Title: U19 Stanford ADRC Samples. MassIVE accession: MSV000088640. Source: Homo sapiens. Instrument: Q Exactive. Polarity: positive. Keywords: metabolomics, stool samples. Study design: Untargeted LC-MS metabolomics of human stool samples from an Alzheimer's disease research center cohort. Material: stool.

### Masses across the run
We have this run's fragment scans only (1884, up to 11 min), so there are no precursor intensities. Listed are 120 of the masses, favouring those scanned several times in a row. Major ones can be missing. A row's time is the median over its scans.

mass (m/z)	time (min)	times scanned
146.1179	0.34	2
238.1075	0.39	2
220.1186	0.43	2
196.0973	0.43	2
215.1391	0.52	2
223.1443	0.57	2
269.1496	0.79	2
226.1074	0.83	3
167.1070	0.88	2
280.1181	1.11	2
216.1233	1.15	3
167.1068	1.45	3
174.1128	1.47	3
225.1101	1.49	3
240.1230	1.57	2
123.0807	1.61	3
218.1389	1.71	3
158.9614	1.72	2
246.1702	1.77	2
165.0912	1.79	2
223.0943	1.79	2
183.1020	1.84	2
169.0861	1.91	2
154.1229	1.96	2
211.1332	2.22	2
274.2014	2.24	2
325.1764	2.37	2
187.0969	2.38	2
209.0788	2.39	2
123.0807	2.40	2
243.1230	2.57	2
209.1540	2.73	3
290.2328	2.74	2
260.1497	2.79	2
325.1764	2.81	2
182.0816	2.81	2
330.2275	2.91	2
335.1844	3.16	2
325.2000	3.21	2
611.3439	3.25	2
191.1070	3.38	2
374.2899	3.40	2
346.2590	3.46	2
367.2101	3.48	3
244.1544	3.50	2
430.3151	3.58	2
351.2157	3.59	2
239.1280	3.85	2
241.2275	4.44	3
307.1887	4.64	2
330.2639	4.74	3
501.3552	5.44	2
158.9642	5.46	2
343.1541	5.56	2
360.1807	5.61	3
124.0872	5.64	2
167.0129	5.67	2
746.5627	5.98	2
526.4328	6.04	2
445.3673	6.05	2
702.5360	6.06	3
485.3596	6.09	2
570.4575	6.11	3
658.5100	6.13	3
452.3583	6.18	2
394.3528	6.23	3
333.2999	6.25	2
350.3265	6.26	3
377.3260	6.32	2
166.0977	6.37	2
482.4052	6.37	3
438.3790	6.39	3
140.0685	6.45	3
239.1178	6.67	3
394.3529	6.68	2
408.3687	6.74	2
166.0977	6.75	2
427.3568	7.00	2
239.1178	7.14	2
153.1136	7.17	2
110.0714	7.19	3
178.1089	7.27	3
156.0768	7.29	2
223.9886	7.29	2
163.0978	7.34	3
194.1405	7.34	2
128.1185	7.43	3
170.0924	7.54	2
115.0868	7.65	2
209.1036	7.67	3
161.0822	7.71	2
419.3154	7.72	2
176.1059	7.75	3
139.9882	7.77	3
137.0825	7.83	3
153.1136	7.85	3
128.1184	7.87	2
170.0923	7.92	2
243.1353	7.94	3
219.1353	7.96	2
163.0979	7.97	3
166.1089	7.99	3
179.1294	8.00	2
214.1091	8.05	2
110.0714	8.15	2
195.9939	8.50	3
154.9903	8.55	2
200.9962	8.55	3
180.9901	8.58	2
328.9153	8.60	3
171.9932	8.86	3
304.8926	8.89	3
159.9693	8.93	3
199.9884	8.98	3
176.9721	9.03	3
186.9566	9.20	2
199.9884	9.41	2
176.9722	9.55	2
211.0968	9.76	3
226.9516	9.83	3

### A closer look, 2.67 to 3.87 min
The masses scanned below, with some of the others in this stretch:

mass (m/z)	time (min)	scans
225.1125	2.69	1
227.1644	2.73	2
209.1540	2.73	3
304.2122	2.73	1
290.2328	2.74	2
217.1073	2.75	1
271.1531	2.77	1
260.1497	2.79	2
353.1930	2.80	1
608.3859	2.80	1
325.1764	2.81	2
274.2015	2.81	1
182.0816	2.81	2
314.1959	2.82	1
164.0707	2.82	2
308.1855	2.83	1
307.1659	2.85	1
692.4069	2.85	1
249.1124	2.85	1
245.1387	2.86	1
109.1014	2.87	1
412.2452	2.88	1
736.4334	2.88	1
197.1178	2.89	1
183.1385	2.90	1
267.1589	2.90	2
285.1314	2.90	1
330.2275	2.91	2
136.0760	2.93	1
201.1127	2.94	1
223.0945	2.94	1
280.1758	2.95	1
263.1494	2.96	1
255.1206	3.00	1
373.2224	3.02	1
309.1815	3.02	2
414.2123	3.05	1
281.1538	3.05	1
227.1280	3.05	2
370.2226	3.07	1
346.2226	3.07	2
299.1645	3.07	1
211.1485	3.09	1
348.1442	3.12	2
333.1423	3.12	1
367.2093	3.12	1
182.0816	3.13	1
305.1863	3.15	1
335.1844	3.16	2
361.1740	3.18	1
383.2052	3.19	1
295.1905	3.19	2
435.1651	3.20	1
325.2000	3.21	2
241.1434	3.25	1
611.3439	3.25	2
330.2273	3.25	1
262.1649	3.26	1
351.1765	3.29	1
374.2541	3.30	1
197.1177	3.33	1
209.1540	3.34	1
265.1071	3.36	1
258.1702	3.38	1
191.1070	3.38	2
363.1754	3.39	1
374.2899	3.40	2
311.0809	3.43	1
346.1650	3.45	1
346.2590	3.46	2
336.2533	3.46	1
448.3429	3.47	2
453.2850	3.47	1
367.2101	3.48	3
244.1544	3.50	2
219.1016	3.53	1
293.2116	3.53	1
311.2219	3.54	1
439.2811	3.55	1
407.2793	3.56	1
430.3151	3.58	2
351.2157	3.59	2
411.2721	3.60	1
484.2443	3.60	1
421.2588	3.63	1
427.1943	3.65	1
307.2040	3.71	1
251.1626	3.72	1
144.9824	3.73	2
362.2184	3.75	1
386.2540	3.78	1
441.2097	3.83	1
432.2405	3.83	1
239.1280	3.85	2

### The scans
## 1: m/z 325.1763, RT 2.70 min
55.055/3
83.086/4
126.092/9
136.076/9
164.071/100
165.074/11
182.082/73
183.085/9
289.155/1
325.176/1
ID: C16H25N2O5+; most likely C16H24N2O5 as [M+H]+. No structure assigned. This scan alone may not settle the call. Confidence 0.70.
Peaks:
m/z 126.092 C7H12NO+
m/z 136.076 C8H10NO+
m/z 164.071 C9H10NO2+
m/z 182.082 C9H12NO3+
m/z 325.176 C16H25N2O5+ precursor

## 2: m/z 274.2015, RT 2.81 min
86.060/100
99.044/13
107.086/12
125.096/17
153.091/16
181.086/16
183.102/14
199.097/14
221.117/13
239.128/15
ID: Best ion formula, uncertain: C14H28NO4+. This scan alone may not settle the call. Confidence 0.80.
Peaks:
m/z 99.044 C5H7O2+
m/z 107.086 C8H11+
m/z 125.096 C8H13O+

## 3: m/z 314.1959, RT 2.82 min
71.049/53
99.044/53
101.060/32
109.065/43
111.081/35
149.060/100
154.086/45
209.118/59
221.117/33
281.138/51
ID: Best ion formula, uncertain: C16H28NO5+. Confidence 0.85.
Peaks:
m/z 71.049 C4H7O+
m/z 99.044 C5H7O2+
m/z 101.060 C5H9O2+
m/z 109.065 C7H9O+
m/z 111.081 C7H11O+
m/z 149.060 C9H9O2+
m/z 154.086 C8H12NO2+
m/z 209.118 C12H17O3+
m/z 221.117 C13H17O3+

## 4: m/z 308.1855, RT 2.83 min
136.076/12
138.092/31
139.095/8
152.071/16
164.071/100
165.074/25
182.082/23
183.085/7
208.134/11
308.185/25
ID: C17H26NO4+; most likely C17H25NO4 as [M+H]+. No structure assigned. Confidence 0.82.
Peaks:
m/z 136.076 C8H10NO+
m/z 138.092 C8H12NO+
m/z 152.071 C8H10NO2+
m/z 164.071 C9H10NO2+
m/z 182.082 C9H12NO3+
m/z 208.134 C12H18NO2+
m/z 308.185 C17H26NO4+ precursor

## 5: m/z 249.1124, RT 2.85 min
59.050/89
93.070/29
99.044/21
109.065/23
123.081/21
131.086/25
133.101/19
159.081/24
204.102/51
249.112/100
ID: Ion formula C14H17O4+; adduct and structure open. This scan alone may not settle the call. Confidence 0.98.
Peaks:
m/z 59.050 C3H7O+
m/z 93.070 C7H9+
m/z 99.044 C5H7O2+
m/z 109.065 C7H9O+
m/z 123.081 C8H11O+
m/z 131.086 C10H11+
m/z 133.101 C10H13+
m/z 159.081 C11H11O+ (C3H6O3 lost)
m/z 249.112 C14H17O4+ precursor

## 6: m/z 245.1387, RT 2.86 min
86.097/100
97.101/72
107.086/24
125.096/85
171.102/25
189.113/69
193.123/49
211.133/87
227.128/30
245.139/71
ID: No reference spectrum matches. No confident formula. Precursor loses H2O to 227.128. Small ions: 171.102 C9H15O3+, 125.096 C8H13O+, 107.086 C8H11+, 97.101 C7H13+, 86.097 C5H12N+. Possible markers: 86.097 (leucine or isoleucine immonium).

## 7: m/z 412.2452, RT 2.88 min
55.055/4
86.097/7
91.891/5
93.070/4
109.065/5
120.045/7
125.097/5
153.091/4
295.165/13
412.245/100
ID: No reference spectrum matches. No confident formula. Small ions: 125.097 C8H13O+, 109.065 C7H9O+, 93.070 C7H9+, 86.097 C5H12N+, 55.055 C4H7+. Possible markers: 86.097 (leucine or isoleucine immonium).

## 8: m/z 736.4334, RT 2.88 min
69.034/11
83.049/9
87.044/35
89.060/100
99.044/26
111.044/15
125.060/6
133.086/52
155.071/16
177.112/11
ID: C32H66NO17+; most likely C32H62O17 as [M+NH4]+. No structure assigned. Confidence 0.88.
Possible structures for C32H62O17 [M+NH4]+ (probability):
OCCOCCOCCOCCOCCOCCOCCOC1COC2C(OCCOCCOCCOCCOCCOCCO)COC12 (in silico) 0.12
none of these 0.88
Peaks:
m/z 69.034 C4H5O+
m/z 83.049 C5H7O+
m/z 87.044 C4H7O2+
m/z 89.060 C4H9O2+
m/z 99.044 C5H7O2+
m/z 111.044 C6H7O2+
m/z 125.060 C7H9O2+
m/z 133.086 C6H13O3+
m/z 155.071 C8H11O3+
m/z 177.112 C8H17O4+

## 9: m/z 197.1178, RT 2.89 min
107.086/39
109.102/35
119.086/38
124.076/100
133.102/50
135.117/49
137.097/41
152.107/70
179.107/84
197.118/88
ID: Ion formula C11H17O3+; adduct and structure open. Confidence 0.92.
Possible structures for C11H16O3 [M+H]+ (probability):
Loliolide, CC1(C)CC(O)CC2(C)OC(=O)C=C12 0.19
none of these 0.81
Peaks:
m/z 107.086 C8H11+ (C3H6O3 lost)
m/z 109.102 C8H13+ (C3H4O3 lost)
m/z 119.086 C9H11+ (C2H6O3 lost)
m/z 133.102 C10H13+ (CH2O2 + H2O lost)
m/z 135.117 C10H15+ (CH2O3 lost)
m/z 137.097 C9H13O+ (C2H4O2 lost)
m/z 179.107 C11H15O2+ (H2O lost)
m/z 197.118 C11H17O3+ precursor

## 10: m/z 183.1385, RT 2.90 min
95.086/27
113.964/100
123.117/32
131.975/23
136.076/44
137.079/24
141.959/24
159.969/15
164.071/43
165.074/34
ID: C11H19O2+; most likely C11H18O2 as [M+H]+. No structure assigned. Some main peaks are unassigned, so the spectrum may be mixed.

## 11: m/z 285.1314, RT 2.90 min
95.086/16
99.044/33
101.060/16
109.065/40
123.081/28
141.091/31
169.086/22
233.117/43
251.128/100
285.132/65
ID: Ion formula C12H22NaO6+; adduct and structure open. This ion alone may not settle the call. Confidence 0.92.
Peaks:
m/z 95.086 C7H11+
m/z 99.044 C5H7O2+
m/z 101.060 C5H9O2+
m/z 109.065 C7H9O+
m/z 123.081 C8H11O+
m/z 141.091 C8H13O2+
m/z 169.086 C9H13O3+
m/z 285.132 C12H22NaO6+ precursor

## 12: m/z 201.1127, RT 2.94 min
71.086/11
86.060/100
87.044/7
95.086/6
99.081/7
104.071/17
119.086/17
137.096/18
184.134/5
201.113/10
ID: C10H17O4+; most likely C10H16O4 as [M+H]+. No structure assigned. Some main peaks are unassigned, so the spectrum may be mixed.

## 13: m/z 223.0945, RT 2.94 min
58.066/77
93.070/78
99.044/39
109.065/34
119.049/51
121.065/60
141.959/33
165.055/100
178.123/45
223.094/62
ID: Elutes with scan 12, and together they fit one molecule, C10H16O4, as [M+H]+ there and [M+Na]+ here. So this ion is probably C10H16NaO4+.
Peaks:
m/z 93.070 C7H9+
m/z 99.044 C5H7O2+
m/z 109.065 C7H9O+
m/z 119.049 C8H7O+
m/z 121.065 C8H9O+
m/z 223.094 C10H16NaO4+ precursor

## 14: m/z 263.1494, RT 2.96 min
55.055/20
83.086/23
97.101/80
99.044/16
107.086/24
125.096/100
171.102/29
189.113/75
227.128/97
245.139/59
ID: [M+H]+ of C12H22O6. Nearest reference: MG 9:1;O2; the fit is partial. Compound class: monoacylglycerol.
Peaks:
m/z 55.055 C4H7+
m/z 83.086 C6H11+
m/z 97.101 C7H13+
m/z 107.086 C8H11+
m/z 125.096 C8H13O+
m/z 171.102 C9H15O3+ (C3H8O3 lost)
m/z 189.113 C9H17O4+ (C3H6O2 lost)
m/z 227.128 C12H19O4+ (2 H2O lost)
m/z 245.139 C12H21O5+ (H2O lost)

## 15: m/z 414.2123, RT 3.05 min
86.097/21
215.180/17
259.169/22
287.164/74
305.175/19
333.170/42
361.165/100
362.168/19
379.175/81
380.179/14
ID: Ion formula C20H32NO8+; adduct and structure open. Confidence 0.96.
Peaks:
m/z 215.180 C16H23+
m/z 259.169 C17H23O2+
m/z 287.164 C18H23O3+
m/z 305.175 C18H25O4+
m/z 333.170 C19H25O5+
m/z 361.165 C20H25O6+ (2 H2O + NH3 lost)
m/z 379.175 C20H27O7+ (H2O + NH3 lost)

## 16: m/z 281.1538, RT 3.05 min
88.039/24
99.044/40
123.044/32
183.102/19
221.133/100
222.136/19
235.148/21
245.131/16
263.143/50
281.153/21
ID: Ion formula C19H21O2+; adduct and structure open. Confidence 1.00.
Peaks:
m/z 99.044 C5H7O2+
m/z 123.044 C7H7O2+
m/z 221.133 C17H17+ (C2H4O2 lost)
m/z 235.148 C18H19+ (CH2O2 lost)
m/z 263.143 C19H19O+ (H2O lost)
m/z 281.153 C19H21O2+ precursor

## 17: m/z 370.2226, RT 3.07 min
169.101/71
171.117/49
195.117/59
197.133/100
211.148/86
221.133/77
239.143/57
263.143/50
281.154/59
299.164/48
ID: C19H32NO6+; most likely C19H28O6 as [M+NH4]+. No structure assigned. Confidence 0.92.
Peaks:
m/z 169.101 C13H13+
m/z 171.117 C13H15+
m/z 195.117 C15H15+
m/z 197.133 C15H17+
m/z 211.148 C16H19+
m/z 221.133 C17H17+
m/z 239.143 C17H19O+
m/z 281.154 C19H21O2+
m/z 299.164 C19H23O3+

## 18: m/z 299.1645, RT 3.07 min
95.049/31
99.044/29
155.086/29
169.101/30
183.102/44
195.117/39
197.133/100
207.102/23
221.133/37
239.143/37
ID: Ion formula C19H23O3+; adduct and structure open. Confidence 0.96.
Peaks:
m/z 95.049 C6H7O+
m/z 99.044 C5H7O2+
m/z 155.086 C12H11+
m/z 169.101 C13H13+
m/z 183.102 C10H15O3+
m/z 195.117 C15H15+
m/z 197.133 C15H17+
m/z 207.102 C12H15O3+ (C7H8 lost)
m/z 221.133 C17H17+ (C2H6O3 lost)
m/z 239.143 C17H19O+ (C2H4O2 lost)

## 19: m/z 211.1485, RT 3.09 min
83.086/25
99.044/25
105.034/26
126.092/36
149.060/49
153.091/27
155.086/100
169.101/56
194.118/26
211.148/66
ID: Best ion formula, uncertain: C16H19+. This scan alone may not settle the call. Confidence 0.79.
Peaks:
m/z 83.086 C6H11+
m/z 155.086 C12H11+ (C4H8 lost)
m/z 169.101 C13H13+ (C3H6 lost)
m/z 211.148 C16H19+ precursor

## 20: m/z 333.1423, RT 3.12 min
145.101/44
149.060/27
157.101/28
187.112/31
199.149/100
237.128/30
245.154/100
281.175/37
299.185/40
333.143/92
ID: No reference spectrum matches. No confident formula. Small ions: 145.101 C11H13+.

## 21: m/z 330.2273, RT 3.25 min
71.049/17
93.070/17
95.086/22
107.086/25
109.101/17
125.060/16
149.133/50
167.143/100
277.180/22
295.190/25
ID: C17H32NO5+; most likely C17H28O5 as [M+NH4]+. No structure assigned. Confidence 0.93.
Peaks:
m/z 71.049 C4H7O+
m/z 93.070 C7H9+
m/z 95.086 C7H11+
m/z 107.086 C8H11+
m/z 109.101 C8H13+
m/z 125.060 C7H9O2+
m/z 149.133 C11H17+
m/z 167.143 C11H19O+
m/z 277.180 C17H25O3+ (2 H2O + NH3 lost)
m/z 295.190 C17H27O4+ (H2O + NH3 lost)

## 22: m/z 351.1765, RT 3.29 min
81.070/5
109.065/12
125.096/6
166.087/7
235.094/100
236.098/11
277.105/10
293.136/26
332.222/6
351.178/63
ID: C17H28NaO6+; most likely C17H28O6 as [M+Na]+. No structure assigned. Confidence 0.85.
Peaks:
m/z 81.070 C6H9+
m/z 109.065 C7H9O+
m/z 125.096 C8H13O+
m/z 235.094 C11H16NaO4+
m/z 277.105 C13H18NaO5+ (C4H10O lost)
m/z 293.136 C14H22NaO5+ (C3H6O lost)
m/z 351.178 C17H28NaO6+ precursor

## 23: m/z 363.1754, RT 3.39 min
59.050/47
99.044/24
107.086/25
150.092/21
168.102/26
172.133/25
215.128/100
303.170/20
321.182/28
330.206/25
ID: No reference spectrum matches. No confident formula. Small ions: 172.133 C9H18NO2+, 168.102 C9H14NO2+, 150.092 C9H12NO+, 107.086 C8H11+, 99.044 C5H7O2+, 59.050 C3H7O+.

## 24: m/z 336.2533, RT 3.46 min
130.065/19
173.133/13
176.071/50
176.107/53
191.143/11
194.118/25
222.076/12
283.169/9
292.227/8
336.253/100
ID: Ion formula C20H34NO3+; adduct and structure open. Confidence 0.95.
Peaks:
m/z 130.065 C9H8N+
m/z 173.133 C13H17+
m/z 176.071 C10H10NO2+
m/z 176.107 C11H14NO+
m/z 191.143 C13H19O+
m/z 194.118 C11H16NO2+
m/z 292.227 C18H30NO2+ (C2H4O lost)
m/z 336.253 C20H34NO3+ precursor

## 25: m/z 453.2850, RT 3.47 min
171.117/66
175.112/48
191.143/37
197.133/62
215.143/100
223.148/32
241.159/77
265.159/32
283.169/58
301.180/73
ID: C25H41O7+; most likely C25H40O7 as [M+H]+. No structure assigned. Confidence 0.98.
Possible structures for C25H40O7 [M+H]+ (probability):
CCC(C)(C)C(=O)OC1CC(C)C(O)C2=CC(O)C(C)C(CCC3CC(O)CC(=O)O3)C21 0.09
CCC(C)(C)C(=O)OC1CC(CO)C=C2C=CC(C)C(CCC(O)CC(O)CC(=O)O)C21 0.07
none of these 0.84
Peaks:
m/z 171.117 C13H15+
m/z 175.112 C12H15O+
m/z 191.143 C13H19O+
m/z 197.133 C15H17+
m/z 215.143 C15H19O+
m/z 223.148 C17H19+
m/z 241.159 C17H21O+

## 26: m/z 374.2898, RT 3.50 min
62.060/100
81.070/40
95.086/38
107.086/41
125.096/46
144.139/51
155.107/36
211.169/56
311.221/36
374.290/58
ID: Best ion formula, uncertain: C20H40NO5+. This scan alone may not settle the call. Confidence 0.89.
Peaks:
m/z 81.070 C6H9+
m/z 95.086 C7H11+
m/z 107.086 C8H11+
m/z 125.096 C8H13O+
m/z 155.107 C9H15O2+
m/z 211.169 C13H23O2+
m/z 311.221 C18H31O4+
m/z 374.290 C20H40NO5+ precursor

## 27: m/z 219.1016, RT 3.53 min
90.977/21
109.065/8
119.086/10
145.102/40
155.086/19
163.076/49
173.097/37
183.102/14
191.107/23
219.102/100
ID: Ion formula C13H15O3+; adduct and structure open. Confidence 1.00.
Peaks:
m/z 109.065 C7H9O+
m/z 119.086 C9H11+
m/z 145.102 C11H13+ (C2H2O3 lost)
m/z 155.086 C12H11+ (CH2O2 + H2O lost)
m/z 163.076 C10H11O2+ (C3H4O lost)
m/z 173.097 C12H13O+ (CH2O2 lost)
m/z 191.107 C12H15O2+ (CO lost)
m/z 219.102 C13H15O3+ precursor

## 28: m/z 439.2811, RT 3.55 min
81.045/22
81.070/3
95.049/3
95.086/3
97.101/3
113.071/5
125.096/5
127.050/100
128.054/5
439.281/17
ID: Level 4: C23H39N2O6+.
Peaks:
m/z 81.045 C4H5N2+
m/z 113.071 C5H9N2O+
m/z 125.096 C8H13O+
m/z 127.050 C5H7N2O2+
m/z 439.281 C23H39N2O6+ precursor

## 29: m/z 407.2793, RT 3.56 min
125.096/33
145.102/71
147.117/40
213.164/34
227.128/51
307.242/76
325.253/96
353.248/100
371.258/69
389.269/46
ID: C24H39O5+; most likely C24H38O5 as [M+H]+. No structure assigned. Confidence 0.96. Class: Steroids and steroid derivatives.
Peaks:
m/z 125.096 C8H13O+
m/z 145.102 C11H13+
m/z 147.117 C11H15+
m/z 213.164 C16H21+
m/z 227.128 C12H19O4+
m/z 307.242 C23H31+
m/z 325.253 C23H33O+
m/z 353.248 C24H33O2+ (3 H2O lost)
m/z 371.258 C24H35O3+ (2 H2O lost)
m/z 389.269 C24H37O4+ (H2O lost)

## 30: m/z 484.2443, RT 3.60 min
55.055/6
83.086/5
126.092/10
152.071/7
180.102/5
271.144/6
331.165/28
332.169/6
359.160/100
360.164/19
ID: Ion formula C26H34N3O6+; adduct and structure open. Confidence 0.98. Class: Tetrapyrroles and derivatives.
Peaks:
m/z 55.055 C4H7+
m/z 83.086 C6H11+
m/z 126.092 C7H12NO+
m/z 152.071 C8H10NO2+
m/z 180.102 C10H14NO2+
m/z 271.144 C16H19N2O2+
m/z 331.165 C18H23N2O4+
m/z 359.160 C19H23N2O5+

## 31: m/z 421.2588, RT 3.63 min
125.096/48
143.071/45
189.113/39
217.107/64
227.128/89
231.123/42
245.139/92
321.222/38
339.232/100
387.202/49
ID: Ion formula C24H37O6+; adduct and structure open. Confidence 0.96. Class: Steroids and steroid derivatives.
Peaks:
m/z 125.096 C8H13O+
m/z 143.071 C7H11O3+
m/z 189.113 C9H17O4+
m/z 217.107 C10H17O5+
m/z 227.128 C12H19O4+
m/z 231.123 C11H19O5+
m/z 245.139 C12H21O5+
m/z 321.222 C23H29O+
m/z 339.232 C23H31O2+

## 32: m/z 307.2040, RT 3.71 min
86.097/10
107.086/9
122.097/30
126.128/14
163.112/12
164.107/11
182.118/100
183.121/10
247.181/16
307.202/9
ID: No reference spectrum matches. No confident formula. Small ions: 163.112 C11H15O+, 126.128 C8H16N+, 107.086 C8H11+, 86.097 C5H12N+.

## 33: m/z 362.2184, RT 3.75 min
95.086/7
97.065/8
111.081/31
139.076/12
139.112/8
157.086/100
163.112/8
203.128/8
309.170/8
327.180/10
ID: C17H32NO7+; most likely C17H28O7 as [M+NH4]+. No structure assigned. Confidence 0.95.
Possible structures for C17H28O7 [M+NH4]+ (probability):
Monic acid A, CC(=CC(=O)O)CC1OCC(CC2OC2C(C)C(C)O)C(O)C1O 0.28
none of these 0.72
Peaks:
m/z 95.086 C7H11+
m/z 97.065 C6H9O+
m/z 111.081 C7H11O+
m/z 139.076 C8H11O2+
m/z 139.112 C9H15O+
m/z 157.086 C8H13O3+
m/z 163.112 C11H15O+
m/z 203.128 C10H19O4+
m/z 309.170 C17H25O5+ (2 H2O + NH3 lost)
m/z 327.180 C17H27O6+ (H2O + NH3 lost)

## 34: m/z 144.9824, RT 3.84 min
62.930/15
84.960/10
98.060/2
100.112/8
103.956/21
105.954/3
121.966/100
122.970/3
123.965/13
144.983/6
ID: Likely inorganic or metal-containing ion. Confidence 0.80.

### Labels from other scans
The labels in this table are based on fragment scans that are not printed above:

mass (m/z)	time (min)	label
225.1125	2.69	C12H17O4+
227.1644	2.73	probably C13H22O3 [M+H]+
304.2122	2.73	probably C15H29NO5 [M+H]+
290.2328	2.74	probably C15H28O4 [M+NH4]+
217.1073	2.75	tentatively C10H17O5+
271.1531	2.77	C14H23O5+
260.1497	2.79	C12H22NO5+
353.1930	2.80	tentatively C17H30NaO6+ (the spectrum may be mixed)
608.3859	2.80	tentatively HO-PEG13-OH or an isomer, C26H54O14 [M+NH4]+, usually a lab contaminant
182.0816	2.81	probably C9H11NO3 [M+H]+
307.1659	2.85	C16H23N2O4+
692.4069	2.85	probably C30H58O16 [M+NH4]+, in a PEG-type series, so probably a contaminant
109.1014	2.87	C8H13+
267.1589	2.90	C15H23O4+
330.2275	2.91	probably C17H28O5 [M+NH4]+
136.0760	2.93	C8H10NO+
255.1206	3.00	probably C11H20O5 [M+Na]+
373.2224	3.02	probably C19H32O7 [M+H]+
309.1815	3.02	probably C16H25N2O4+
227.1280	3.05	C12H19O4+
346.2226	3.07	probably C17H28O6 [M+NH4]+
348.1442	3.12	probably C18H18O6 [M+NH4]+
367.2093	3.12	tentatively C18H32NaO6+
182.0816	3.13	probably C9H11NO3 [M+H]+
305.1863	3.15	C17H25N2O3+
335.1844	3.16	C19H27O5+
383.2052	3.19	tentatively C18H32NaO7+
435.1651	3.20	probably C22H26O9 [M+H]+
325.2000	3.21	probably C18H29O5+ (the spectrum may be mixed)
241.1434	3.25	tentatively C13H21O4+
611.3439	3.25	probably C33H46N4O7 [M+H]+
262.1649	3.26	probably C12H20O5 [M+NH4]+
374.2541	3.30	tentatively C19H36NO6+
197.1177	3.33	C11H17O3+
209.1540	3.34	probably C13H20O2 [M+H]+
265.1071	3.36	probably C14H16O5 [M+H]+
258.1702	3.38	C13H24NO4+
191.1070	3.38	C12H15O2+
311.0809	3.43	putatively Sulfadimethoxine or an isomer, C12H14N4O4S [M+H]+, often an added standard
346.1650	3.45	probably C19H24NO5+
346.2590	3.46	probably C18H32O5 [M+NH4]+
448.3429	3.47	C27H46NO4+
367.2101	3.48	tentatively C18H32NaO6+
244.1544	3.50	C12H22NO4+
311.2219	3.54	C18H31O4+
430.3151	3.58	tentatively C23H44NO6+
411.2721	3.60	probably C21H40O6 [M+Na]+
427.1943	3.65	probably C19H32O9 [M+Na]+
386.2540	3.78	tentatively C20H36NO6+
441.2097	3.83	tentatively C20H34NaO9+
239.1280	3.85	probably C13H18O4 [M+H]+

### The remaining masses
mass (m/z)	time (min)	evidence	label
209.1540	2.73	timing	probably [M+H-H2O]+ of the molecule that gives 227.1644 (C13H22O3)
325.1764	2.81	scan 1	probably C16H24N2O5 [M+H]+
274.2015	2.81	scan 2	tentatively C14H28NO4+
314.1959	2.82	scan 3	tentatively C16H28NO5+
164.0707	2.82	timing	probably [M+H-H2O]+ of the molecule that gives 182.0816 (C9H11NO3)
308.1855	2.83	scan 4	probably C17H25NO4 [M+H]+
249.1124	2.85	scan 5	probably C14H17O4+
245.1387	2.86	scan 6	unknown
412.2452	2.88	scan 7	unknown
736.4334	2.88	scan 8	probably C32H62O17 [M+NH4]+, in a PEG-type series, so probably a contaminant
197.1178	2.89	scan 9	C11H17O3+
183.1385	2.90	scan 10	probably C11H18O2 [M+H]+ (the spectrum may be mixed)
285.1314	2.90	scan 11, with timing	probably [M+Na]+ of the molecule that gives 263.1494 (tentatively MG 9:1;O2 or an isomer)
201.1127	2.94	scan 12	probably C10H16O4 [M+H]+ (the spectrum may be mixed)
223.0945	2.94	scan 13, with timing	probably [M+Na]+ of the molecule that gives 201.1127 (C10H16O4)
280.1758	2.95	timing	probably [M+NH4]+ of the molecule that gives 263.1494 (tentatively MG 9:1;O2 or an isomer)
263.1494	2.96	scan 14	tentatively MG 9:1;O2 or an isomer, C12H22O6 [M+H]+
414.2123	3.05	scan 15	C20H32NO8+
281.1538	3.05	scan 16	C19H21O2+
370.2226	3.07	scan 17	probably C19H28O6 [M+NH4]+
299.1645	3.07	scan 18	C19H23O3+
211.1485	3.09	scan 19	tentatively C16H19+
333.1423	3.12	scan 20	unknown
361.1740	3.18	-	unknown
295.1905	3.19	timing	probably [M+H-H2O]+ of the molecule that gives 330.2273 (C17H28O5)
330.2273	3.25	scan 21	probably C17H28O5 [M+NH4]+
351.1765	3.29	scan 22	probably C17H28O6 [M+Na]+
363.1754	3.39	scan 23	unknown
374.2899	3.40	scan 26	tentatively C20H40NO5+
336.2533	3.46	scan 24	C20H34NO3+
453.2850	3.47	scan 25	probably C25H40O7 [M+H]+
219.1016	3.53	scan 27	C13H15O3+
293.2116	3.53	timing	probably [M+H-2H2O]+ of the molecule that gives 346.2590 (C18H32O5)
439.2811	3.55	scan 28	C23H39N2O6+
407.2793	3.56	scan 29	probably C24H38O5 [M+H]+
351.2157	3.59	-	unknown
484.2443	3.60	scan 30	C26H34N3O6+
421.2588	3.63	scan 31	C24H37O6+
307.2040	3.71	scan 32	unknown
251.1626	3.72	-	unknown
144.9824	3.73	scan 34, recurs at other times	probably an inorganic or metal-containing ion (perhaps background, or a peak's tail)
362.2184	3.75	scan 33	probably C17H28O7 [M+NH4]+
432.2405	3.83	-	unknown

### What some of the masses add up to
- At 2.73 min, 2 masses probably come from one molecule, C13H22O3: 227.1644 [M+H]+ and 209.1540 [M+H-H2O]+.
- At 2.81 min, 2 masses probably come from one molecule, C9H11NO3: 182.0816 [M+H]+ and 164.0707 [M+H-H2O]+.
- At 2.94 min, 2 masses probably come from one molecule, C10H16O4: 201.1127 [M+H]+ and 223.0945 [M+Na]+.
- At 2.96 min, 3 masses probably come from one molecule, tentatively MG 9:1;O2 or an isomer (C12H22O6): 263.1494 [M+H]+, 285.1314 [M+Na]+ and 280.1758 [M+NH4]+.
- At 3.25 min, 2 masses probably come from one molecule, C17H28O5: 330.2273 [M+NH4]+ and 295.1905 [M+H-H2O]+.
- At 3.46 min, 2 masses probably come from one molecule, C18H32O5: 346.2590 [M+NH4]+ and 293.2116 [M+H-2H2O]+.